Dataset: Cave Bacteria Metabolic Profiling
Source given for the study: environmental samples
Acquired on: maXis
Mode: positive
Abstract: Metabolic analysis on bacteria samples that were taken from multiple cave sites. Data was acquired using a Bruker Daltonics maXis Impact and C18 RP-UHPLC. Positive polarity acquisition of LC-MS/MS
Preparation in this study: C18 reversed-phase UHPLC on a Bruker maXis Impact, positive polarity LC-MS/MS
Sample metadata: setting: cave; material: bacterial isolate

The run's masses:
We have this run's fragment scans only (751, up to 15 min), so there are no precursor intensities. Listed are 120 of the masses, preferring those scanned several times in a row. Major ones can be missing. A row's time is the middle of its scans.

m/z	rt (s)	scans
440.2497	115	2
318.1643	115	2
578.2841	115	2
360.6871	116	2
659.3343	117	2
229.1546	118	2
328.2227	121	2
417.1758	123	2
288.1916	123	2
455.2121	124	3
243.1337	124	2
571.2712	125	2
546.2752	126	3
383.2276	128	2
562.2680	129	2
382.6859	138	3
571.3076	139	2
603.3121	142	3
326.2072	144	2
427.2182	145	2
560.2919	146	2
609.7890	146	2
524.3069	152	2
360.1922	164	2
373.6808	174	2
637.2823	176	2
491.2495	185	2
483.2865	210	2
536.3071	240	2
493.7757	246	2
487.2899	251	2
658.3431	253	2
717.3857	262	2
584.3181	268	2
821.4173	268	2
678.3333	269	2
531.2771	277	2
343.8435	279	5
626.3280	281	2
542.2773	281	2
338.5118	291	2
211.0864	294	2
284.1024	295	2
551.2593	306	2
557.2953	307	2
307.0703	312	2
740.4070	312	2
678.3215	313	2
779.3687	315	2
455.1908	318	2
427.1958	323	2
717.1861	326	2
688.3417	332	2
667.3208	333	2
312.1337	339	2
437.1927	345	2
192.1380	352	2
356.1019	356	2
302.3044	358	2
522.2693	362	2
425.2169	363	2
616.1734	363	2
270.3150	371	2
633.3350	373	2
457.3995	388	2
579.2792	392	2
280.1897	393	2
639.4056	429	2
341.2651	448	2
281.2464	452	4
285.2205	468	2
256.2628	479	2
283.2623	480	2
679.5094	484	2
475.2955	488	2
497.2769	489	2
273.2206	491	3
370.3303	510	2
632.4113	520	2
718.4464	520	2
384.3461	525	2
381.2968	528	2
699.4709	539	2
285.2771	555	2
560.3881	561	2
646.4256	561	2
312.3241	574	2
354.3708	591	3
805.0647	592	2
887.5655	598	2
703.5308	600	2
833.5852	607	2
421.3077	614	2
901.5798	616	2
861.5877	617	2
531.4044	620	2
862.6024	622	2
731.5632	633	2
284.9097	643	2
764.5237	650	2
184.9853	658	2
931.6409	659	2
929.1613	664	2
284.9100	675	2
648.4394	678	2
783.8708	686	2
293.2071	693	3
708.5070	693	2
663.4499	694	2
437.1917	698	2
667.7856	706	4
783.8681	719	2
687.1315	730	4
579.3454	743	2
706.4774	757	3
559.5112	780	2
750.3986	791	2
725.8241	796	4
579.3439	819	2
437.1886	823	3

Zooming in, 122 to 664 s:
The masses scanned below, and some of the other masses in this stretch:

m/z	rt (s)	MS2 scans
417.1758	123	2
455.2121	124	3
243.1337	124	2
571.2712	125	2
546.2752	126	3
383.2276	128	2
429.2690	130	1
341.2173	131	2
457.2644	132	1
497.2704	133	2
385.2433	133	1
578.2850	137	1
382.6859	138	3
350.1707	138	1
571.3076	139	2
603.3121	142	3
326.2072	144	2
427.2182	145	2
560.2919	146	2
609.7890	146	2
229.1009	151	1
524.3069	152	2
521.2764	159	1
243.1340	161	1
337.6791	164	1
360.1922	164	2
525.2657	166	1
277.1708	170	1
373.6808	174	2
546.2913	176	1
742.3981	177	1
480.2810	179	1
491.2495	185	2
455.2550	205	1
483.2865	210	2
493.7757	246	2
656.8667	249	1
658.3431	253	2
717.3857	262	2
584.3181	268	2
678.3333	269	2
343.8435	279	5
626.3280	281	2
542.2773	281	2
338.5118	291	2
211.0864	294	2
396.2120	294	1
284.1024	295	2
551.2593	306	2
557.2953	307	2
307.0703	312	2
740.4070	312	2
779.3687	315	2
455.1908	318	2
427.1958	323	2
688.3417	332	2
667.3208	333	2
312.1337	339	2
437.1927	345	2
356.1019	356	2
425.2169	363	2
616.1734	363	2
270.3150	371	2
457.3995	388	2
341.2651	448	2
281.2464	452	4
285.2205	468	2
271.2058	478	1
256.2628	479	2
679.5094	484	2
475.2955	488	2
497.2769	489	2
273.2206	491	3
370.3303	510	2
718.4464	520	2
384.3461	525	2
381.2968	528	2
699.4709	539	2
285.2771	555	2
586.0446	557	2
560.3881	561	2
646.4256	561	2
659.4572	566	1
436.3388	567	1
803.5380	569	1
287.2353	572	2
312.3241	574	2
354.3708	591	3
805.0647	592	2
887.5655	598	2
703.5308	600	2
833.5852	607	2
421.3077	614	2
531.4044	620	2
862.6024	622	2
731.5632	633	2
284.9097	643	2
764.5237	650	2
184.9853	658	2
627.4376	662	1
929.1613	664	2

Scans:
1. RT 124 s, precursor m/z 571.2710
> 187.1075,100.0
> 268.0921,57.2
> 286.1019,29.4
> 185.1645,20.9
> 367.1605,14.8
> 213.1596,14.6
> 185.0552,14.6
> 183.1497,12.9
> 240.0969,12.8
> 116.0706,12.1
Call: Small ions: 116.0706 C5H10NO2+.

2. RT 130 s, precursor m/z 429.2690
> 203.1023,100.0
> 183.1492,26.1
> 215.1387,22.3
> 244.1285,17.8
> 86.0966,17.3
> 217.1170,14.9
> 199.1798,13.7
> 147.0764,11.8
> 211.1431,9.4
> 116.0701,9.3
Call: Tentative composition C20H37N4O6+. Confidence 0.59.
Peak formulas, by exact mass: 244.1285 = C10H18N3O4+; 217.1170 = C9H17N2O4+; 215.1387 = C10H19N2O3+; 211.1431 = C11H19N2O2+; 203.1023 = C8H15N2O4+; 199.1798 = C11H23N2O+; 183.1492 = C10H19N2O+; 147.0764 = C5H11N2O3+; 116.0701 = C5H10NO2+; 86.0966 = C5H12N+

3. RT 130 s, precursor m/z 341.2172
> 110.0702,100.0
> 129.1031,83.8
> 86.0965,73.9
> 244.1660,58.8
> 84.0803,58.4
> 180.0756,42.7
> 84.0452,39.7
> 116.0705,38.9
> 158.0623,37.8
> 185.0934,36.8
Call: Tentative composition C16H29N4O4+. A better scan would help confirm this. Confidence 0.72.
Peak formulas, by exact mass: 244.1660 = C11H22N3O3+ (loss of C5H7NO); 185.0934 = C8H13N2O3+; 180.0756 = C8H10N3O2+; 129.1031 = C6H13N2O+; 116.0705 = C5H10NO2+; 110.0702 = C5H8N3+; 86.0965 = C5H12N+; 84.0803 = C5H10N+; 84.0452 = C4H6NO+

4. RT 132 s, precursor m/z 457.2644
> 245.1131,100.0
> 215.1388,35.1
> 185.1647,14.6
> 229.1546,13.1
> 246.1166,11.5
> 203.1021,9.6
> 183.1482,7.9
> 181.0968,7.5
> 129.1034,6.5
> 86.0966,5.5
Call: Ion C21H37N4O7+, likely [M+H]+ of C21H36N4O7; structure open. Confidence 0.81.
Peak formulas, by exact mass: 245.1131 = C10H17N2O5+; 229.1546 = C11H21N2O3+; 215.1388 = C10H19N2O3+; 203.1021 = C8H15N2O4+; 185.1647 = C10H21N2O+; 183.1482 = C10H19N2O+; 181.0968 = C9H13N2O2+; 129.1034 = C6H13N2O+; 86.0966 = C5H12N+

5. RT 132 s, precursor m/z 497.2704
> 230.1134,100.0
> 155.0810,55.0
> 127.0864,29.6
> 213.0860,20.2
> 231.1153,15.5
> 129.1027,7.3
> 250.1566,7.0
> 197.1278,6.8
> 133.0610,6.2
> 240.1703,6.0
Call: Tentatively CCC(C)C(NC(=O)C1CCCN1C(=O)CN)C(=O)N1CCCC1C(=O)NC(CC(N)=O)C(=O)O or a related isomer (C22H36N6O7, [M+H]+). Confidence 0.52. Class: Polypeptides.
Peak formulas, by exact mass: 240.1703 = C12H22N3O2+; 230.1134 = C9H16N3O4+; 197.1278 = C10H17N2O2+; 155.0810 = C7H11N2O2+; 133.0610 = C4H9N2O3+; 129.1027 = C6H13N2O+; 127.0864 = C6H11N2O+

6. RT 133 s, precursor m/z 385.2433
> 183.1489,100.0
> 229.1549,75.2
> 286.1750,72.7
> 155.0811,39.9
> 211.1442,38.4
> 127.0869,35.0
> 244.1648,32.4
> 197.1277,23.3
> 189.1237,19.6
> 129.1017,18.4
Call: Ion C18H33N4O5+, likely [M+H]+ of C18H32N4O5; structure open. Confidence 0.87. Class: Polypeptides. A better scan would help confirm this.
Peak formulas, by exact mass: 286.1750 = C13H24N3O4+ (loss of C5H9NO); 244.1648 = C11H22N3O3+; 229.1549 = C11H21N2O3+; 211.1442 = C11H19N2O2+; 197.1277 = C10H17N2O2+; 189.1237 = C8H17N2O3+; 183.1489 = C10H19N2O+; 155.0811 = C7H11N2O2+; 129.1017 = C6H13N2O+; 127.0869 = C6H11N2O+
Ranked candidates for C18H32N4O5 [M+H]+: CC(N)C(=O)N1CCCC1C(=O)NC(C(=O)NC(C(=O)O)C(C)C)C(C)C (in silico) (0.13); not listed (0.87)

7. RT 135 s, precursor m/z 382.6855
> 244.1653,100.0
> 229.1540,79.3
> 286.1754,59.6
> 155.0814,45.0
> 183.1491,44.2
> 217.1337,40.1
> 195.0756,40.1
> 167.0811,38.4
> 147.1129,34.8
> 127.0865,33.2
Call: No annotation.

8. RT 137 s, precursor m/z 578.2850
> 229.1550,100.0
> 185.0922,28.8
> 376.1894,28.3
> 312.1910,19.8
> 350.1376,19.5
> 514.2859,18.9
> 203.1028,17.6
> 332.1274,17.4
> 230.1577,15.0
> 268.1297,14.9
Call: Ion C24H44N5O9S+, likely [M+H]+ of C24H43N5O9S; structure open. Confidence 0.87.
Peak formulas, by exact mass: 229.1550 = C11H21N2O3+; 203.1028 = C8H15N2O4+; 185.0922 = C8H13N2O3+

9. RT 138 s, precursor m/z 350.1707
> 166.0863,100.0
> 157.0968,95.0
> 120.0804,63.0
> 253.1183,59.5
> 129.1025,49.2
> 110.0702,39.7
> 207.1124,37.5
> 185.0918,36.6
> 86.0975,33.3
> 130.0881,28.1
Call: Tentative composition C17H24N3O5+. Confidence 0.58.
Peak formulas, by exact mass: 253.1183 = C12H17N2O4+ (loss of C5H7NO); 207.1124 = C11H15N2O2+; 185.0918 = C8H13N2O3+; 166.0863 = C9H12NO2+; 157.0968 = C7H13N2O2+; 130.0881 = C6H12NO2+; 129.1025 = C6H13N2O+; 120.0804 = C8H10N+; 110.0702 = C5H8N3+; 86.0975 = C5H12N+

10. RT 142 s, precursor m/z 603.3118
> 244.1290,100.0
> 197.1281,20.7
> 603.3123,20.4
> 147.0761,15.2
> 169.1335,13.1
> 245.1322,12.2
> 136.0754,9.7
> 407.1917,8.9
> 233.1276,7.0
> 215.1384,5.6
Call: Likely CC(C)C(N)C(=O)N1CCCC1C(=O)NC(Cc1ccc(O)cc1)C(=O)N1CCCC1C(=O)NC(CCC(N)=O)C(=O)O or a close isomer (C29H42N6O8, [M+H]+). Confidence 0.76. Class: Polypeptides.
Peak formulas, by exact mass: 603.3123 = C29H43N6O8+ (precursor); 244.1290 = C10H18N3O4+; 233.1276 = C13H17N2O2+; 215.1384 = C10H19N2O3+; 197.1281 = C10H17N2O2+; 169.1335 = C9H17N2O+; 147.0761 = C5H11N2O3+; 136.0754 = C8H10NO+

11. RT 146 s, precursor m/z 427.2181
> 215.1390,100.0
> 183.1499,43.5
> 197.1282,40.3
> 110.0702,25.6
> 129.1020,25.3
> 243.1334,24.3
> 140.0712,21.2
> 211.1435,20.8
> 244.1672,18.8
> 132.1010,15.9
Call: Ion C19H31N4O7+, likely [M+H]+ of C19H30N4O7; structure open. Confidence 0.74.
Peak formulas, by exact mass: 243.1334 = C11H19N2O4+; 215.1390 = C10H19N2O3+; 211.1435 = C11H19N2O2+; 197.1282 = C10H17N2O2+; 183.1499 = C10H19N2O+; 140.0712 = C7H10NO2+; 132.1010 = C6H14NO2+; 129.1020 = C6H13N2O+; 110.0702 = C5H8N3+

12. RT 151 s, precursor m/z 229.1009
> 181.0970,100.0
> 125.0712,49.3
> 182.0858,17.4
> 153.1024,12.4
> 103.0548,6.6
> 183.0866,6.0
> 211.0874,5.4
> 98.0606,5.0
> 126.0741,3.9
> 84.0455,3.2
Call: Tentatively cyclo(methionylpropyl), CSCCC1NC(=O)C2CCCN2C1=O or a related isomer (C10H16N2O2S, [M+H]+). Confidence 0.56.
Peak formulas, by exact mass: 181.0970 = C9H13N2O2+ (loss of CH4S); 153.1024 = C8H13N2O+ (loss of C2H4OS); 125.0712 = C6H9N2O+; 103.0548 = C8H7+; 98.0606 = C5H8NO+

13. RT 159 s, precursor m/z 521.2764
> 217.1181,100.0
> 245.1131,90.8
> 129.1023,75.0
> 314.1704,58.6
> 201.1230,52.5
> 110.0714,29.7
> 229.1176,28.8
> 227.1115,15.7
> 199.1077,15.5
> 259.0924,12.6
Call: No annotation.

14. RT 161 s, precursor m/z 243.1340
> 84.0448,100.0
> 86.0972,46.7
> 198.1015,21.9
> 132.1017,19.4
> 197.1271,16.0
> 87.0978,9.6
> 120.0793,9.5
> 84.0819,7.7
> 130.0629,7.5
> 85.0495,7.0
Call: Ion C11H19N2O4+, likely [M+H]+ of C11H18N2O4; structure open. Confidence 0.83. Class: Carboxylic acids and derivatives.
Peak formulas, by exact mass: 197.1271 = C10H17N2O2+ (loss of CH2O2); 132.1017 = C6H14NO2+; 120.0793 = C8H10N+; 86.0972 = C5H12N+; 84.0819 = C5H10N+; 84.0448 = C4H6NO+
Ranked candidates for C11H18N2O4 [M+H]+: Pyroglutamylleucine, CC(C)CC(NC(=O)C1CCC(=O)N1)C(=O)O (0.18); not listed (0.82)

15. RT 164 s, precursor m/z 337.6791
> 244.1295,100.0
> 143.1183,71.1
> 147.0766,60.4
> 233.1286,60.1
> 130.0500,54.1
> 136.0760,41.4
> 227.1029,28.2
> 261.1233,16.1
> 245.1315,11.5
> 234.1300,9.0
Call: No confident match or formula.

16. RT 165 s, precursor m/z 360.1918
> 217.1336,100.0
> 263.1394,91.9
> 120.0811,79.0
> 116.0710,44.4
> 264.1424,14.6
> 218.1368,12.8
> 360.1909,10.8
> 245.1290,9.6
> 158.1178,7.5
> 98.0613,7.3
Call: Tentatively Pro-Phe-Pro, O=C(NC(Cc1ccccc1)C(=O)N1CCCC1C(=O)O)C1CCCN1 or a related isomer (C19H25N3O4, [M+H]+). Confidence 0.56. Class: Polypeptides.
Peak formulas, by exact mass: 360.1909 = C19H26N3O4+ (precursor); 263.1394 = C14H19N2O3+ (loss of C5H7NO); 245.1290 = C14H17N2O2+; 217.1336 = C13H17N2O+; 158.1178 = C8H16NO2+; 120.0811 = C8H10N+; 116.0710 = C5H10NO2+; 98.0613 = C5H8NO+

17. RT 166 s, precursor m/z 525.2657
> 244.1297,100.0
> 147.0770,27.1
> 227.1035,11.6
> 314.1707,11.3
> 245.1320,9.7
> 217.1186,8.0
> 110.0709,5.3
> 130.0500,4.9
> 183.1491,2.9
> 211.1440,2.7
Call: Ion C23H37N6O8+, likely [M+H]+ of C23H36N6O8; structure open. Confidence 0.88. Class: Polypeptides.
Peak formulas, by exact mass: 244.1297 = C10H18N3O4+; 147.0770 = C5H11N2O3+; 130.0500 = C5H8NO3+; 110.0709 = C5H8N3+
Ranked candidates for C23H36N6O8 [M+H]+: CC(C)CC(NC(=O)CNC(=O)C1CCC(=O)N1)C(=O)N1CCCC1C(=O)NC(CCC(N)=O)C(=O)O (in silico) (0.06); CCC(C)C(NC(=O)CNC(=O)C1CCC(=O)N1)C(=O)N1CCCC1C(=O)NC(CCC(N)=O)C(=O)O (in silico) (0.04); not listed (0.90)

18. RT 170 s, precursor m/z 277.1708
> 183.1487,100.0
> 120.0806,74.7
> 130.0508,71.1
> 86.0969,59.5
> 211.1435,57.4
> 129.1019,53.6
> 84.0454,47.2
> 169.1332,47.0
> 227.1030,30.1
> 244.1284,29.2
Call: Small ions: 86.0969 C5H12N+, 84.0454 C4H6NO+. Possible markers: 86.0969 (leucine or isoleucine immonium), 84.0454 (glutamate or glutamine fragment).

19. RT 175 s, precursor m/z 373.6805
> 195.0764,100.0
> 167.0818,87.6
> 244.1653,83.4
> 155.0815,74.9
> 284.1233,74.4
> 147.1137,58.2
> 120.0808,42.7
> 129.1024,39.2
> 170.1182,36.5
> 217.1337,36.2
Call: Not annotated.

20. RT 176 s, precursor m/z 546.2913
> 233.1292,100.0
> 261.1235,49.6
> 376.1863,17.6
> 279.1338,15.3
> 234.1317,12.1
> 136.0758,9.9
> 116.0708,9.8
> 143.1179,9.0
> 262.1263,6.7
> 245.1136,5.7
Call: Tentatively CC(N)C(=O)NC(C(=O)N1CCCC1C(=O)NC(Cc1ccc(O)cc1)C(=O)N1CCCC1C(=O)O)C(C)C or a related isomer (C27H39N5O7, [M+H]+). Confidence 0.64. Class: Polypeptides.
Peak formulas, by exact mass: 279.1338 = C14H19N2O4+; 261.1235 = C14H17N2O3+; 245.1136 = C10H17N2O5+; 233.1292 = C13H17N2O2+; 143.1179 = C7H15N2O+; 136.0758 = C8H10NO+; 116.0708 = C5H10NO2+

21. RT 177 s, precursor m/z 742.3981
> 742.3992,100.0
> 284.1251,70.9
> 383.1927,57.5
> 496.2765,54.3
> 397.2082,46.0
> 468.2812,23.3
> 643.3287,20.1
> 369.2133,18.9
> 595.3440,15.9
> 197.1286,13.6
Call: Tentatively CCC(C)C(NC(=O)C(CCC(=O)O)NC(=O)CNC(=O)C1CCCN1C(=O)C(N)C(C)C)C(=O)NC(C(=O)NC(CCC(=O)O)C(=O)O)C(C)C or a related isomer (C33H55N7O12, [M+H]+). Confidence 0.62.
Peak formulas, by exact mass: 742.3992 = C33H56N7O12+ (precursor); 643.3287 = C28H47N6O11+ (loss of C5H9NO); 197.1286 = C10H17N2O2+

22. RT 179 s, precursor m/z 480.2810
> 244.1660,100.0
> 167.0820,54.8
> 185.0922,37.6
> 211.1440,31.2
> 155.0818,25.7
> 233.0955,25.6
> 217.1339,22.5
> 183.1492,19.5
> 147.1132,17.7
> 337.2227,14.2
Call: Tentatively CCC(C)C(NC(=O)C1CCCN1C(=O)CNC(=O)C1CCCN1)C(=O)N1CCCC1C(=O)O or a related isomer (C23H37N5O6, [M+H]+). Confidence 0.50. Class: Polypeptides.
Peak formulas, by exact mass: 337.2227 = C17H29N4O3+; 244.1660 = C11H22N3O3+; 233.0955 = C17H13O+; 217.1339 = C13H17N2O+; 211.1440 = C11H19N2O2+; 185.0922 = C8H13N2O3+; 183.1492 = C10H19N2O+; 167.0820 = C8H11N2O2+; 155.0818 = C7H11N2O2+; 147.1132 = C6H15N2O2+
Ranked candidates for C23H37N5O6 [M+H]+: CCC(C)C(NC(=O)C1CCCN1C(=O)CNC(=O)C1CCCN1)C(=O)N1CCCC1C(=O)O (0.10); not listed (0.90)

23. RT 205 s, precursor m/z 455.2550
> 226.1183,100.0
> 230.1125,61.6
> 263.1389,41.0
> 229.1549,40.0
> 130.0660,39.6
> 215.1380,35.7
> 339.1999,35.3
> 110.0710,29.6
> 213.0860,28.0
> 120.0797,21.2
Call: Formula candidates: C26H35N2O5+ 0.17.

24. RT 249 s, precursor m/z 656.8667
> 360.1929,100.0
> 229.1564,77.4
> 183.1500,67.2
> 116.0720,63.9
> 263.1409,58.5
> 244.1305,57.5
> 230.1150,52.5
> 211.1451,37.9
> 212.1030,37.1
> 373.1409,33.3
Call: Small ions: 116.0720 C5H10NO2+.

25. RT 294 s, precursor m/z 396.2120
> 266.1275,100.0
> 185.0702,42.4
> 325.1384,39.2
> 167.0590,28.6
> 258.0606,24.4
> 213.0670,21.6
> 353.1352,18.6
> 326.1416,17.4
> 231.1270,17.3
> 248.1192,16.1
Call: No confident match or formula.

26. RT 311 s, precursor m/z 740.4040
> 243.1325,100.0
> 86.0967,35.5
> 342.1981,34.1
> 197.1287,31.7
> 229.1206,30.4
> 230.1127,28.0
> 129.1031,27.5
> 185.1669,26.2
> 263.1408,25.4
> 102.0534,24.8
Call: Small ions: 102.0534 C4H8NO2+, 86.0967 C5H12N+. Possible markers: 86.0967 (leucine or isoleucine immonium).

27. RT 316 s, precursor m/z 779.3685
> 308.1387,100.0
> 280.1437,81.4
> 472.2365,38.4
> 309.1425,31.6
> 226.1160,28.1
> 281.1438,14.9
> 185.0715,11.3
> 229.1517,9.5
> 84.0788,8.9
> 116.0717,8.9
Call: Small ions: 116.0717 C5H10NO2+.

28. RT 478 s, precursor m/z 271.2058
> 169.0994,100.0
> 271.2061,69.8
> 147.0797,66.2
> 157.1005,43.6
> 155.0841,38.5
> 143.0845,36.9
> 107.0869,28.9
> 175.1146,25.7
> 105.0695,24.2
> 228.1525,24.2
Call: Tentative composition C19H27O+. Confidence 0.76.
Peak formulas, by exact mass: 271.2061 = C19H27O+ (precursor); 169.0994 = C13H13+; 157.1005 = C12H13+; 155.0841 = C12H11+; 147.0797 = C10H11O+; 143.0845 = C11H11+; 107.0869 = C8H11+; 105.0695 = C8H9+

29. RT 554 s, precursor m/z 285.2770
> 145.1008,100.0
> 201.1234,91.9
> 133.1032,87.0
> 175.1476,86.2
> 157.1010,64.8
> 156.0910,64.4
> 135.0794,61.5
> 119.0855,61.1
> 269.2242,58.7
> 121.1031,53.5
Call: Tentative composition C18H37O2+. A better scan would help confirm this. Much of the strong signal is not assigned to this ion.

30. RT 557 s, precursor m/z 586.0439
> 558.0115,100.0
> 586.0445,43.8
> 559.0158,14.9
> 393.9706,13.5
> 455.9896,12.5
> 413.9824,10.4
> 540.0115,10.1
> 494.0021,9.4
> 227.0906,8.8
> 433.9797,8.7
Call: Tentative composition C26H22BrFN3O5S+. Confidence 0.57.
Peak formulas, by exact mass: 586.0445 = C26H22BrFN3O5S+ (precursor); 558.0115 = C24H18BrFN3O5S+ (loss of C2H4)
Ranked candidates for C26H21BrFN3O5S [M+H]+: CCOC(=O)C1=C(C)N=c2sc(=Cc3cc(Br)c(OCC#N)c(OC)c3)c(=O)n2C1c1ccc(F)cc1 (0.19); not listed (0.81)

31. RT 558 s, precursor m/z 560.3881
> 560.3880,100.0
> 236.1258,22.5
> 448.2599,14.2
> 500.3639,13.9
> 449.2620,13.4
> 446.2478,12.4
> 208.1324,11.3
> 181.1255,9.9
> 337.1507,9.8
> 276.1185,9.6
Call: Ion C31H55NNaO6+, likely [M+Na]+ of C31H55NO6; structure open. A better scan would help confirm this. Confidence 0.73.
Peak formulas, by exact mass: 560.3880 = C31H55NNaO6+ (precursor); 446.2478 = C23H37NNaO6+; 276.1185 = C13H19NNaO4+

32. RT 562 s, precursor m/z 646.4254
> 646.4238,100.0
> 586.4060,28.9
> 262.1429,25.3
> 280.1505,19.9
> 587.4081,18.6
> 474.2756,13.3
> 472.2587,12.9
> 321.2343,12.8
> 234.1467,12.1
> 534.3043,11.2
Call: Tentative composition C35H61NNaO8+. A better scan would help confirm this. Confidence 0.73.
Peak formulas, by exact mass: 646.4238 = C35H61NNaO8+ (precursor); 586.4060 = C33H57NNaO6+ (loss of C2H4O2); 534.3043 = C27H45NNaO8+; 280.1505 = C13H23NNaO4+

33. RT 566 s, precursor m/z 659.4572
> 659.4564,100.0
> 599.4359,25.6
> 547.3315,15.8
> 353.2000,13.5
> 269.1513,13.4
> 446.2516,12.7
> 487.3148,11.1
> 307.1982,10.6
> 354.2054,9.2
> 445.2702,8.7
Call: Ion C36H64N2NaO7+, likely [M+Na]+ of C36H64N2O7; structure open. A better scan would help confirm this. Confidence 0.83.
Peak formulas, by exact mass: 659.4564 = C36H64N2NaO7+ (precursor); 599.4359 = C34H60N2NaO5+ (loss of C2H4O2); 547.3315 = C28H48N2NaO7+; 487.3148 = C26H44N2NaO5+; 446.2516 = C23H37NNaO6+; 445.2702 = C23H38N2NaO5+

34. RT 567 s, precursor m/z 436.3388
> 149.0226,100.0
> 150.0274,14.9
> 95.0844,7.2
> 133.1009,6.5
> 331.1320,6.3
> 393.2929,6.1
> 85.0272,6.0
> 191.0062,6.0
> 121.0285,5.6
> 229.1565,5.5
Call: Tentative composition C26H46NO4+. A better scan would help confirm this. Confidence 0.85.
Peak formulas, by exact mass: 229.1565 = C16H21O+; 149.0226 = C8H5O3+; 133.1009 = C10H13+; 121.0285 = C7H5O2+; 95.0844 = C7H11+; 85.0272 = C4H5O2+
Ranked candidates for C26H42O4 [M+NH4]+: Diisononyl phthalate, CC(C)CCCCCCOC(=O)c1ccccc1C(=O)OCCCCCCC(C)C (0.13); Octyl decyl phthalate, CCCCCCCCCCOC(=O)c1ccccc1C(=O)OCCCCCCCC (0.05); Dinonyl phthalate, CCCCCCCCCOC(=O)c1ccccc1C(=O)OCCCCCCCCC (0.05); not listed (0.77)

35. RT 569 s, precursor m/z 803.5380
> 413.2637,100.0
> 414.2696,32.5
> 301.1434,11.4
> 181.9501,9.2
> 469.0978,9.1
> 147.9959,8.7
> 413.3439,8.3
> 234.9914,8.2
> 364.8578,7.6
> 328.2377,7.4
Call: Tentative composition C48H76NaO8+. A better scan would help confirm this. Confidence 0.86.
Peak formulas, by exact mass: 413.2637 = C24H38NaO4+

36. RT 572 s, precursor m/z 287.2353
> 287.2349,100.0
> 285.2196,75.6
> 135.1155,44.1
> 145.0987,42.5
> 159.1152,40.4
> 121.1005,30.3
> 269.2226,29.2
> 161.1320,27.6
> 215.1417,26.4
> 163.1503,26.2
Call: Tentative composition C20H31O+. Confidence 0.88.
Peak formulas, by exact mass: 287.2349 = C20H31O+ (precursor); 215.1417 = C15H19O+ (loss of C5H12); 161.1320 = C12H17+; 159.1152 = C12H15+; 135.1155 = C10H15+; 121.1005 = C9H13+

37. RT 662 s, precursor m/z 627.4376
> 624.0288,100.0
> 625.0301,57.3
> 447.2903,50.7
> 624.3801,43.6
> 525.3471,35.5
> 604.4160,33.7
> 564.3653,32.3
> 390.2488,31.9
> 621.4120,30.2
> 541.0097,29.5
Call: Not annotated.

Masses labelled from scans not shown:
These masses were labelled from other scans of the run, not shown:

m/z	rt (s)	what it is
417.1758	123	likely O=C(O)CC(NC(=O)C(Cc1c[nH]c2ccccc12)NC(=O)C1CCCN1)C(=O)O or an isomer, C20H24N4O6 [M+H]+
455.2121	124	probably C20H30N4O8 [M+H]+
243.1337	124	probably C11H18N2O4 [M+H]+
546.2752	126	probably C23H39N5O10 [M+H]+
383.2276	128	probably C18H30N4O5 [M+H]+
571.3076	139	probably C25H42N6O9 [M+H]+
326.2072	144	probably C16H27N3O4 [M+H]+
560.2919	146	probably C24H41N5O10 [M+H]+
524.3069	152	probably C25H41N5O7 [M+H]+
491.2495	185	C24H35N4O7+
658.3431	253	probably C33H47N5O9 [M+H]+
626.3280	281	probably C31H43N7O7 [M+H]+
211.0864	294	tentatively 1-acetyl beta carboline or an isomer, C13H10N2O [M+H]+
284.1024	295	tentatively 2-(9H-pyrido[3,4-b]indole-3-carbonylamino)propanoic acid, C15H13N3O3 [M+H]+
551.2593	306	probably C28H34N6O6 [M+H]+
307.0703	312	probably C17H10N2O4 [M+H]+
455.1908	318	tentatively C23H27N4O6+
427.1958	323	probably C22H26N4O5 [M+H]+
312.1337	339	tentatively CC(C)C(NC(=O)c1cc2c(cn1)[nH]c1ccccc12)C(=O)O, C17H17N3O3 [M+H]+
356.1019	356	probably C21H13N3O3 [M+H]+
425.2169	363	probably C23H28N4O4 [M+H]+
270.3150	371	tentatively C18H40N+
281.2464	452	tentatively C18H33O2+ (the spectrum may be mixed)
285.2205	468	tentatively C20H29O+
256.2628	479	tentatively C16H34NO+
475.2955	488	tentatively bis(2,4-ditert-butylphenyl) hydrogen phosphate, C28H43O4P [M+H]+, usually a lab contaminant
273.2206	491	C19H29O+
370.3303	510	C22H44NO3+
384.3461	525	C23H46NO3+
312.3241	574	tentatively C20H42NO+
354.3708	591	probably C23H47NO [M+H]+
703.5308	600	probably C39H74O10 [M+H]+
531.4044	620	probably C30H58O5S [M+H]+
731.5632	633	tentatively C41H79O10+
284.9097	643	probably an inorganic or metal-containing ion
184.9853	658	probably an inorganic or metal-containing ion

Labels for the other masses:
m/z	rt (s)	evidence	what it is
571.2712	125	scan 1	unknown
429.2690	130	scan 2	tentatively C20H37N4O6+
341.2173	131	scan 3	tentatively C16H29N4O4+
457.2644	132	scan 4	probably C21H36N4O7 [M+H]+
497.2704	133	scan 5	tentatively CCC(C)C(NC(=O)C1CCCN1C(=O)CN)C(=O)N1CCCC1C(=O)NC(CC(N)=O)C(=O)O or an isomer, C22H36N6O7 [M+H]+
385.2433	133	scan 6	probably C18H32N4O5 [M+H]+
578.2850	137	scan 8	probably C24H43N5O9S [M+H]+
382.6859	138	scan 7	unknown
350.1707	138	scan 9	tentatively C17H24N3O5+
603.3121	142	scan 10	likely CC(C)C(N)C(=O)N1CCCC1C(=O)NC(Cc1ccc(O)cc1)C(=O)N1CCCC1C(=O)NC(CCC(N)=O)C(=O)O or an isomer, C29H42N6O8 [M+H]+
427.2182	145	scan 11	probably C19H30N4O7 [M+H]+
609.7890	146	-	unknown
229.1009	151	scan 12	tentatively cyclo(methionylpropyl) or an isomer, C10H16N2O2S [M+H]+
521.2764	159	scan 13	unknown
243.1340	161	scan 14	probably C11H18N2O4 [M+H]+
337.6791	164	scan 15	unknown
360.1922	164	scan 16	tentatively Pro-Phe-Pro or an isomer, C19H25N3O4 [M+H]+
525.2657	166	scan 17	probably C23H36N6O8 [M+H]+
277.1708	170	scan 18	unknown
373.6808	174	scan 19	unknown
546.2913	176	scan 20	tentatively CC(N)C(=O)NC(C(=O)N1CCCC1C(=O)NC(Cc1ccc(O)cc1)C(=O)N1CCCC1C(=O)O)C(C)C or an isomer, C27H39N5O7 [M+H]+
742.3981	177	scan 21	tentatively CCC(C)C(NC(=O)C(CCC(=O)O)NC(=O)CNC(=O)C1CCCN1C(=O)C(N)C(C)C)C(=O)NC(C(=O)NC(CCC(=O)O)C(=O)O)C(C)C or an isomer, C33H55N7O12 [M+H]+
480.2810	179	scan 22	tentatively CCC(C)C(NC(=O)C1CCCN1C(=O)CNC(=O)C1CCCN1)C(=O)N1CCCC1C(=O)O or an isomer, C23H37N5O6 [M+H]+
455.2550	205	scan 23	unknown
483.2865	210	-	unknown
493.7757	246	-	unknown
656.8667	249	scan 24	unknown
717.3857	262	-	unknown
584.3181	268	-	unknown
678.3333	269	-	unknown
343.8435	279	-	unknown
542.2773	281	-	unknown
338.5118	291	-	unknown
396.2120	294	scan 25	unknown
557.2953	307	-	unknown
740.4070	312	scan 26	unknown
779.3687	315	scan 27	unknown
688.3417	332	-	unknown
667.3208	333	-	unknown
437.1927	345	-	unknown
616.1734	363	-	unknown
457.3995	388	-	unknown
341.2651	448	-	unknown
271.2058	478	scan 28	tentatively C19H27O+
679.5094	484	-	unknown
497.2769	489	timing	probably [M+Na]+ of the molecule that gives 475.2955 (C28H43O4P), usually a lab contaminant
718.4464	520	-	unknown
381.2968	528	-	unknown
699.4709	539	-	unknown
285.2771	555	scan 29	tentatively C18H37O2+ (the spectrum may be mixed)
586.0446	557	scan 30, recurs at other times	tentatively C26H22BrFN3O5S+ (perhaps background, or a peak's tail)
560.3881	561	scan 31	probably C31H55NO6 [M+Na]+
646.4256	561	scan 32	tentatively C35H61NNaO8+
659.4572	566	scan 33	probably C36H64N2O7 [M+Na]+
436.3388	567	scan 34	tentatively C26H46NO4+
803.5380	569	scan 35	tentatively C48H76NaO8+
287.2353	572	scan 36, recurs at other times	tentatively C20H31O+ (perhaps background, or a peak's tail)
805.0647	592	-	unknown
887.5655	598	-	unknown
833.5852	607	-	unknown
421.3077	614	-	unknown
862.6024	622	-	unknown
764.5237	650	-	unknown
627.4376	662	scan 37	unknown
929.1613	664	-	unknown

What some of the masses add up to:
- At 488 s, 2 masses probably come from one molecule, tentatively bis(2,4-ditert-butylphenyl) hydrogen phosphate (C28H43O4P), usually a lab contaminant: 475.2955 [M+H]+ and 497.2769 [M+Na]+.